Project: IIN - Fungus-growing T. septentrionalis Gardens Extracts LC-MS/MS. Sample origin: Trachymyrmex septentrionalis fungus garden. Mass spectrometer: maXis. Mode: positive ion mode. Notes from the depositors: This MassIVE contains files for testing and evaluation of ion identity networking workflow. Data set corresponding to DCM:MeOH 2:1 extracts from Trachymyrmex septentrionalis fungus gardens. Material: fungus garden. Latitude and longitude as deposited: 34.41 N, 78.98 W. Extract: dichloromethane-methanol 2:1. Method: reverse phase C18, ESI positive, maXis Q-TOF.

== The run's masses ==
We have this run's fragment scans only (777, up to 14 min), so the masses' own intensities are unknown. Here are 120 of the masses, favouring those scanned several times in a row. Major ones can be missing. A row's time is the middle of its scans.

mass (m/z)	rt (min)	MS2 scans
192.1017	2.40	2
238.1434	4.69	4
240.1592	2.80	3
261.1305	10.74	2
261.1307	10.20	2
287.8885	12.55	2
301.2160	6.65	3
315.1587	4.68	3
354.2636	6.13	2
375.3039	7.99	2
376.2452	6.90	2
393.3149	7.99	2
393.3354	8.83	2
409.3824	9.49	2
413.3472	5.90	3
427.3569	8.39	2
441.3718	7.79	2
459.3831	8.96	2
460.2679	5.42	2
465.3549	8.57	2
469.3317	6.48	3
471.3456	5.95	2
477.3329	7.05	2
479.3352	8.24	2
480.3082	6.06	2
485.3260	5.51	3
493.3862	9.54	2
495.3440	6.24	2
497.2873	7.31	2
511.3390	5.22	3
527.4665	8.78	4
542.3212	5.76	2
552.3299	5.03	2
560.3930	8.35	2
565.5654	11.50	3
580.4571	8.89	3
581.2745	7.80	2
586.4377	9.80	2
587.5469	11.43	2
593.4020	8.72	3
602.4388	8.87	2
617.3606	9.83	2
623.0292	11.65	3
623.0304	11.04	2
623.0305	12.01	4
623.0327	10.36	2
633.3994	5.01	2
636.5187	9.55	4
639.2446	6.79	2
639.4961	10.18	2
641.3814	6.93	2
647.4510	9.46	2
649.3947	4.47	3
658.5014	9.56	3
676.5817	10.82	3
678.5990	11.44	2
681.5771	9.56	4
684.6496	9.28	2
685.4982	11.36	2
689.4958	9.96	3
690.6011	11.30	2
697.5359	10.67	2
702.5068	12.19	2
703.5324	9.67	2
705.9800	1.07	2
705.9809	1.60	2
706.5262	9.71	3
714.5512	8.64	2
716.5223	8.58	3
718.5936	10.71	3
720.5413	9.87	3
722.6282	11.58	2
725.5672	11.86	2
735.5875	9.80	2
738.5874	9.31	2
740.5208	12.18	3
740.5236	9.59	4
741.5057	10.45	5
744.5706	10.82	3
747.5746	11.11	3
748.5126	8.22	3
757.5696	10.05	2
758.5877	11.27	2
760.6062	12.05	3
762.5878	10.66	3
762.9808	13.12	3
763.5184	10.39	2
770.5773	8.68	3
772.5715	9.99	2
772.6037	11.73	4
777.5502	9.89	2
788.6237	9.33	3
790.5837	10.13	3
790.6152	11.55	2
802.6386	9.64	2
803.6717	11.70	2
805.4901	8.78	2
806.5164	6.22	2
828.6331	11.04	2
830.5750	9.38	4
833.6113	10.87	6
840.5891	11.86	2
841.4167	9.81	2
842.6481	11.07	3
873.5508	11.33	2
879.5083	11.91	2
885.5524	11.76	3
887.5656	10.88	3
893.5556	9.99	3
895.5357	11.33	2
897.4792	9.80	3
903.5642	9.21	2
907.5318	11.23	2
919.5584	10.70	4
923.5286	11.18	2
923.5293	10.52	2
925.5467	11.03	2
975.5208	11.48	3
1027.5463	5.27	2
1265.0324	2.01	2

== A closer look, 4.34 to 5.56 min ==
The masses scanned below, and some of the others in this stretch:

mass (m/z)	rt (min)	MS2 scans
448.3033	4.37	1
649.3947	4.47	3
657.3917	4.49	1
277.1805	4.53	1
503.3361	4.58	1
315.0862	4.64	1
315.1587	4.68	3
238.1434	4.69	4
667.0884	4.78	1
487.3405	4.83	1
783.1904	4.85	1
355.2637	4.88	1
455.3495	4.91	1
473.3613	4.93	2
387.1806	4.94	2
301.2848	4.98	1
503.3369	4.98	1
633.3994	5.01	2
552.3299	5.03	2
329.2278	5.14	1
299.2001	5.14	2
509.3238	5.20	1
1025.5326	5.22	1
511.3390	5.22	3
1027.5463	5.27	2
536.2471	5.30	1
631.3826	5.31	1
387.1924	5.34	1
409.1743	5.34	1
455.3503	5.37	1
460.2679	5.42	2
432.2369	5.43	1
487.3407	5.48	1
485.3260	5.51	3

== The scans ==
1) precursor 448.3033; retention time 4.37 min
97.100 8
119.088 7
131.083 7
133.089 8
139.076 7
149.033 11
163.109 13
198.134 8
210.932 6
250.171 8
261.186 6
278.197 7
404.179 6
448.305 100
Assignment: Ion formula probably C26H42NO5+. A better scan would help confirm this.

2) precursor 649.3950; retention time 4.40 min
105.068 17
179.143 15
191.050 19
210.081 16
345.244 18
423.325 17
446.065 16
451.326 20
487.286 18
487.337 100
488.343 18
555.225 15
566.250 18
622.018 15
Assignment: Ion formula probably C36H57O10+. A better scan would help confirm this. Much of the strong signal is not assigned to this ion.

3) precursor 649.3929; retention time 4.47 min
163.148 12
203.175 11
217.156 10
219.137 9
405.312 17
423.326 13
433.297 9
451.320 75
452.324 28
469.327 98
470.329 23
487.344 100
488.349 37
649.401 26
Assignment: Ion formula probably C36H57O10+. Confidence 0.77.
Peak assignments: 163.148 C12H19+; 219.137 C14H19O2+; 405.312 C29H41O+; 423.326 C29H43O2+; 433.297 C26H41O5+; 451.320 C30H43O3+ loss of C6H14O7; 469.327 C30H45O4+ loss of C6H12O6; 487.344 C30H47O5+ loss of C6H10O5; 649.401 C36H57O10+ precursor

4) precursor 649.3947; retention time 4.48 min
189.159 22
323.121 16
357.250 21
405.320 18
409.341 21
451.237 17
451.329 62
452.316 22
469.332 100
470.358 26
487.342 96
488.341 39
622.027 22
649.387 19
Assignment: Ion formula probably C36H57O10+.

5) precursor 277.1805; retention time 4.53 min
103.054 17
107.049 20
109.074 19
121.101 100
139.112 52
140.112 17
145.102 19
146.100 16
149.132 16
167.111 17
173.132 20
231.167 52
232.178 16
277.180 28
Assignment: Ion formula probably C17H25O3+. Much of the strong signal is not assigned to this ion.

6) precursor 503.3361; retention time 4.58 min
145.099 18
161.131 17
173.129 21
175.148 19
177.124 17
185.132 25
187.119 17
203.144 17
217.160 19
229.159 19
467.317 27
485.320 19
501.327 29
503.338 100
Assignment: Ion formula probably C30H47O6+. A better scan would help confirm this.

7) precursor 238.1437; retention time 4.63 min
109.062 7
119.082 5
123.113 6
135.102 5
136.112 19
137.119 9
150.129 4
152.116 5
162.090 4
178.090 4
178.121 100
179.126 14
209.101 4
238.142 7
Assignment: C13H20NO3+; most likely C13H19NO3 as [M+H]+. No structure assigned. A better scan would help confirm this. Confidence 0.83.
Peak assignments: 135.102 C6H15O3+ loss of C7H5N; 136.112 C9H14N+ loss of C4H6O3; 162.090 C10H12NO+ loss of C3H8O2; 178.121 C11H16NO+ loss of C2H4O2; 238.142 C13H20NO3+ precursor

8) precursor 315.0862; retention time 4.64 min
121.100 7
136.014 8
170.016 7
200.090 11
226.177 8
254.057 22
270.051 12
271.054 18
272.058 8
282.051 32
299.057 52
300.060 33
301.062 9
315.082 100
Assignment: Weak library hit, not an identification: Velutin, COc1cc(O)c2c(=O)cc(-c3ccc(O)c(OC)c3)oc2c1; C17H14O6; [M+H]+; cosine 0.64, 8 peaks. Tentative formulas, best first: C17H15O6+ 0.56. Top candidate: [M+H]+ of C17H14O6.

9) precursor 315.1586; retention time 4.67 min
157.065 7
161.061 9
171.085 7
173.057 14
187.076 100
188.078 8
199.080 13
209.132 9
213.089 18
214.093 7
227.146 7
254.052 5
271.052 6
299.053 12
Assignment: C19H23O4+; most likely C19H22O4 as [M+H]+. No structure assigned. Confidence 0.85.
Peak assignments: 157.065 C11H9O+ loss of C8H14O3; 187.076 C12H11O2+ loss of C7H12O2; 209.132 C16H17+ loss of C3H6O4; 213.089 C14H13O2+ loss of C5H10O2

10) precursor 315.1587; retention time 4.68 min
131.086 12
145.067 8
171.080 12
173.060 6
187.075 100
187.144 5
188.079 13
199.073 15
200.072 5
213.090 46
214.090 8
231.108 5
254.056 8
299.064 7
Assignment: C19H23O4+; most likely C19H22O4 as [M+H]+. No structure assigned. Confidence 0.83.
Peak assignments: 131.086 C10H11+ loss of C9H12O4; 171.080 C12H11O+ loss of C7H12O3; 173.060 C11H9O2+ loss of C8H14O2; 187.075 C12H11O2+ loss of C7H12O2; 213.090 C14H13O2+ loss of C5H10O2

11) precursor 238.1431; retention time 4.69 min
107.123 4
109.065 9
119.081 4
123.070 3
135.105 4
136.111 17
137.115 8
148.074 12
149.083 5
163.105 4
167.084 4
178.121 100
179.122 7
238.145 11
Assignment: C13H20NO3+; most likely C13H19NO3 as [M+H]+. No structure assigned. Confidence 0.83.
Peak assignments: 109.065 C7H9O+ loss of C6H11NO2; 136.111 C9H14N+ loss of C4H6O3; 148.074 C9H10NO+ loss of C4H10O2; 178.121 C11H16NO+ loss of C2H4O2; 238.145 C13H20NO3+ precursor

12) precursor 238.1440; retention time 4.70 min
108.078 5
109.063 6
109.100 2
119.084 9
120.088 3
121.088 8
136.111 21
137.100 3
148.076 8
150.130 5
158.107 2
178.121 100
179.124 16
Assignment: C13H20NO3+; most likely C13H19NO3 as [M+H]+. No structure assigned. A better scan would help confirm this. Confidence 0.83.
Peak assignments: 119.084 C9H11+ loss of C4H9NO3; 136.111 C9H14N+ loss of C4H6O3; 148.076 C9H10NO+ loss of C4H10O2; 178.121 C11H16NO+ loss of C2H4O2

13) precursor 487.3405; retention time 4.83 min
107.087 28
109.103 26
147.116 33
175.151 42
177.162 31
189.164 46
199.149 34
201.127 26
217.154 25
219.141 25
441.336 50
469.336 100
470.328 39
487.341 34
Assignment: Ion formula C30H47O5+; adduct and structure open. Confidence 0.99.
Peak assignments: 107.087 C8H11+; 147.116 C11H15+; 177.162 C13H21+; 189.164 C14H21+; 199.149 C15H19+; 201.127 C14H17O+; 441.336 C29H45O3+ loss of CH2O2; 487.341 C30H47O5+ precursor

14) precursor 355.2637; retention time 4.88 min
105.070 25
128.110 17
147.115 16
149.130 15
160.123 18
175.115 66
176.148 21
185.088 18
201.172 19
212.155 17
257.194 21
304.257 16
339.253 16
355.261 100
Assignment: Ion formula probably C24H35O2+. Much of the strong signal is not assigned to this ion.

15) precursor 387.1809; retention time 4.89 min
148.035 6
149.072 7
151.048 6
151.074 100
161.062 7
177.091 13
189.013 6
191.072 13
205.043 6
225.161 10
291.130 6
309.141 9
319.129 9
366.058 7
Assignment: C22H27O6+; most likely C22H26O6 as [M+H]+. No structure assigned. Confidence 0.84.
Peak assignments: 151.074 C9H11O2+; 177.091 C11H13O2+; 191.072 C11H11O3+ loss of C11H16O3

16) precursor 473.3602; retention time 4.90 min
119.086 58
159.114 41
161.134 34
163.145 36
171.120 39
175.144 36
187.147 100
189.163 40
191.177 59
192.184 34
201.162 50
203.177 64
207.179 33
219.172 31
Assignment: Ion formula C30H49O4+; adduct and structure open. Much of the strong signal is not assigned to this ion.

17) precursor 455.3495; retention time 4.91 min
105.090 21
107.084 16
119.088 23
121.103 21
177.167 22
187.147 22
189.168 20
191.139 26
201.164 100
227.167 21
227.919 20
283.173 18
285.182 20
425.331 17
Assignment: Ion formula probably C30H47O3+. Much of the strong signal is not assigned to this ion.

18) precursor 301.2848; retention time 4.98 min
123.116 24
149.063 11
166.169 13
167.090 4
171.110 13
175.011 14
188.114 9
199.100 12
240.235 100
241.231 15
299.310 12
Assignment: Ion formula probably C17H37N2O2+. Much of the strong signal is not assigned to this ion.

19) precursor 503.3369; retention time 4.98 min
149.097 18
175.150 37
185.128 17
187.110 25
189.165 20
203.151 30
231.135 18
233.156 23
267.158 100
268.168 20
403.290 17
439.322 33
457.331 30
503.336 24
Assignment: Ion formula probably C30H47O6+. Much of the strong signal is not assigned to this ion.

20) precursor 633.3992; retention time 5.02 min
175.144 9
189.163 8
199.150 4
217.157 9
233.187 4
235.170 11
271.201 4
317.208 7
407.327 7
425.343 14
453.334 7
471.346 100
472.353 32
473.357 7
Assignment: Ion formula probably C36H57O9+. Confidence 0.69.
Possible structures for C36H56O9 [M+H]+ (probability): 20% CC1(C(=O)OC2OC(CO)C(O)C(O)C2O)CCC2(C)CCC3(C)C(=CC(=O)C4C5(C)CCC(O)C(C)(C)C5CCC43C)C2C1; 11% C=C(C)C1CCC2(C(=O)OC3OC(CO)C(O)C(O)C3O)CCC3(C)C(CCC4C5(C)CCC(=O)C(C)(CO)C5CCC43C)C12; 69% other
Peak assignments: 189.163 C14H21+; 217.157 C15H21O+; 235.170 C15H23O2+; 407.327 C29H43O+; 425.343 C29H45O2+; 453.334 C30H45O3+ loss of C6H12O6; 471.346 C30H47O4+ loss of C6H10O5

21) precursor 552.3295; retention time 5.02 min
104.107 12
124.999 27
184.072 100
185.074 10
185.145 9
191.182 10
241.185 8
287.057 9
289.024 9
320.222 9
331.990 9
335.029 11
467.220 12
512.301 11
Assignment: Ion formula probably C26H51NO9P+. Confidence 0.63.
Peak assignments: 104.107 C5H14NO+; 124.999 C2H6O4P+; 184.072 C5H15NO4P+; 512.301 C23H47NO9P+ loss of C3H4

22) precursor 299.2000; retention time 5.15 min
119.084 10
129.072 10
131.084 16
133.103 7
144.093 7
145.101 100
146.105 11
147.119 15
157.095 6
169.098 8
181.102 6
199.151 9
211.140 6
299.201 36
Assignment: Ion formula C20H27O2+; adduct and structure open. Confidence 0.92.
Peak assignments: 119.084 C9H11+ loss of C11H16O2; 145.101 C11H13+ loss of C9H14O2; 181.102 C14H13+ loss of C6H14O2; 299.201 C20H27O2+ precursor

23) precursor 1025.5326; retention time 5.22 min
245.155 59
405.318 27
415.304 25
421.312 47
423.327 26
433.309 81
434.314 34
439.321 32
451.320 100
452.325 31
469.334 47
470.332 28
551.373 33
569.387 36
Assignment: C52H81O20+; most likely C52H80O20 as [M+H]+. No structure assigned. Confidence 0.78.
Peak assignments: 245.155 C16H21O2+; 415.304 C23H43O6+; 423.327 C29H43O2+; 433.309 C30H41O2+; 439.321 C29H43O3+; 451.320 C30H43O3+

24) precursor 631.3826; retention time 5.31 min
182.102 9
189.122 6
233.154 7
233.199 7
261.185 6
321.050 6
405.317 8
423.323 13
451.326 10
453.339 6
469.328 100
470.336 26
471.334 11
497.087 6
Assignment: Ion formula probably C36H55O9+. Confidence 0.60.
Peak assignments: 233.154 C15H21O2+; 261.185 C17H25O2+; 405.317 C29H41O+; 423.323 C29H43O2+; 451.326 C23H47O8+ loss of C13H8O; 469.328 C30H45O4+ loss of C6H10O5

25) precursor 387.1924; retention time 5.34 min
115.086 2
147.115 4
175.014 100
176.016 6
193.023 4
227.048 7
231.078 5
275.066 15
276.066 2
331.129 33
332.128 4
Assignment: Ion formula probably C19H32O6P+. Confidence 0.66.
Possible structures for C19H31O6P [M+H]+ (probability): 18% CC(C)(C)c1ccc(OP2(=O)OCC(CO)(CO)CO2)c(C(C)(C)C)c1 (in silico); 82% other
Peak assignments: 175.014 C6H8O4P+; 227.048 C10H12O4P+ loss of C9H20O2; 231.078 C10H16O4P+ loss of C9H16O2; 275.066 C11H16O6P+ loss of C8H16; 331.129 C15H24O6P+ loss of C4H8

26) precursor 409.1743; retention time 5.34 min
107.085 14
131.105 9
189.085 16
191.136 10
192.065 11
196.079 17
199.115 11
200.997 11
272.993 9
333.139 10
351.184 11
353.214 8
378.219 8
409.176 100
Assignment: Ion formula probably C21H26N2NaO5+. This ion alone may not settle the call.

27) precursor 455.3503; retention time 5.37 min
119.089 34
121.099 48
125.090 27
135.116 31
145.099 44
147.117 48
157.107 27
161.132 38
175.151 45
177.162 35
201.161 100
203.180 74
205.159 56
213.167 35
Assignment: C30H47O3+; most likely C30H46O3 as [M+H]+. No structure assigned. Much of the strong signal is not assigned to this ion.

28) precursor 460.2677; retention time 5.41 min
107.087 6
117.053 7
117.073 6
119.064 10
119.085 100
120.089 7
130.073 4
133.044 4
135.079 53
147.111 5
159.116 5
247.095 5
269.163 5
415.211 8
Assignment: [M+Na]+ of C25H35N5O2; best candidate, uncertain: N=C(N)c1ccc(OCCCC2CCN(CCCOc3ccc(C(=N)N)cc3)CC2)cc1. Confidence 0.60.
Possible structures for C25H35N5O2 [M+Na]+ (probability): 60% N=C(N)c1ccc(OCCCC2CCN(CCCOc3ccc(C(=N)N)cc3)CC2)cc1; 40% other
Peak assignments: 119.085 C9H11+; 159.116 C12H15+; 247.095 C13H12N4Na+; 415.211 C23H28N4NaO2+ loss of C2H7N

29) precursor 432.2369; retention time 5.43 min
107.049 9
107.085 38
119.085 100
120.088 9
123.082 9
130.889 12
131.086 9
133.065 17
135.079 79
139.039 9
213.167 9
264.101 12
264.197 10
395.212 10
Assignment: Ion formula probably C24H34NO6+. A better scan would help confirm this. Confidence 0.86.
Peak assignments: 107.049 C7H7O+; 107.085 C8H11+; 119.085 C9H11+; 131.086 C10H11+; 133.065 C9H9O+; 135.079 C9H11O+; 139.039 C7H7O3+; 264.197 C16H26NO2+ loss of C8H8O4

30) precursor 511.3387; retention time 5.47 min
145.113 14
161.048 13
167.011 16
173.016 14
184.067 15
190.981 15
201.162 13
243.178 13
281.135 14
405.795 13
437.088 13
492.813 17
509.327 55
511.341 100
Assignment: Ion formula probably C30H48NaO5+. This ion alone may not settle the call.

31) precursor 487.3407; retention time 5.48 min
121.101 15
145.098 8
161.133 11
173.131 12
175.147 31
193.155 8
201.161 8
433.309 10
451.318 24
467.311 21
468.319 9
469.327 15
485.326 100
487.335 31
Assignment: C30H47O5+; most likely C30H46O5 as [M+H]+. No structure assigned.

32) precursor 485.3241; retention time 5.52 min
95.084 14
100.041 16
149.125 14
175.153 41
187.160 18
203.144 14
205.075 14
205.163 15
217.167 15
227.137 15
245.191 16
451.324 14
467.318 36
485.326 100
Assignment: Ion formula C30H45O5+; adduct and structure open. A better scan would help confirm this. Much of the strong signal is not assigned to this ion.

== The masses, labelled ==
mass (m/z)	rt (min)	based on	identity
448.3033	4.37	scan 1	tentatively C26H42NO5+
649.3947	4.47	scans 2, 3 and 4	tentatively C36H57O10+ (the spectrum may be mixed)
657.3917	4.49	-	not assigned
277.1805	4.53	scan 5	tentatively C17H25O3+ (the spectrum may be mixed)
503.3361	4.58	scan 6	tentatively C30H47O6+
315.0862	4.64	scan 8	not assigned
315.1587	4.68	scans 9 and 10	probably C19H22O4 [M+H]+
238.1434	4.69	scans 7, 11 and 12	probably C13H19NO3 [M+H]+
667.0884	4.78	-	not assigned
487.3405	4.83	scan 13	C30H47O5+
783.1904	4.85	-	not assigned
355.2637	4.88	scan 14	tentatively C24H35O2+ (the spectrum may be mixed)
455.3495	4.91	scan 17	tentatively C30H47O3+ (the spectrum may be mixed)
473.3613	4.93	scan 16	probably C30H49O4+ (the spectrum may be mixed)
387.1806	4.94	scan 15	probably C22H26O6 [M+H]+
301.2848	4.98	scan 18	tentatively C17H37N2O2+ (the spectrum may be mixed)
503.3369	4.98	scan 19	tentatively C30H47O6+ (the spectrum may be mixed)
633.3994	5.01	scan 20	tentatively C36H57O9+
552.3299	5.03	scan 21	tentatively C26H51NO9P+
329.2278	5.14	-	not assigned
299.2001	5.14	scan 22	C20H27O2+
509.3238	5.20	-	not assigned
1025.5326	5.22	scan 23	probably C52H80O20 [M+H]+
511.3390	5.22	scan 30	tentatively C30H48NaO5+
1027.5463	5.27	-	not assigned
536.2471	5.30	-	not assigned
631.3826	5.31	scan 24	tentatively C36H55O9+
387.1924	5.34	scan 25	tentatively C19H32O6P+
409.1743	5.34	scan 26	tentatively C21H26N2NaO5+
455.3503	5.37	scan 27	probably C30H46O3 [M+H]+ (the spectrum may be mixed)
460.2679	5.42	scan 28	tentatively N=C(N)c1ccc(OCCCC2CCN(CCCOc3ccc(C(=N)N)cc3)CC2)cc1, C25H35N5O2 [M+Na]+
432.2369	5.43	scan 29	tentatively C24H34NO6+
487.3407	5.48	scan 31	probably C30H46O5 [M+H]+
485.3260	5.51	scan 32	probably C30H45O5+ (the spectrum may be mixed)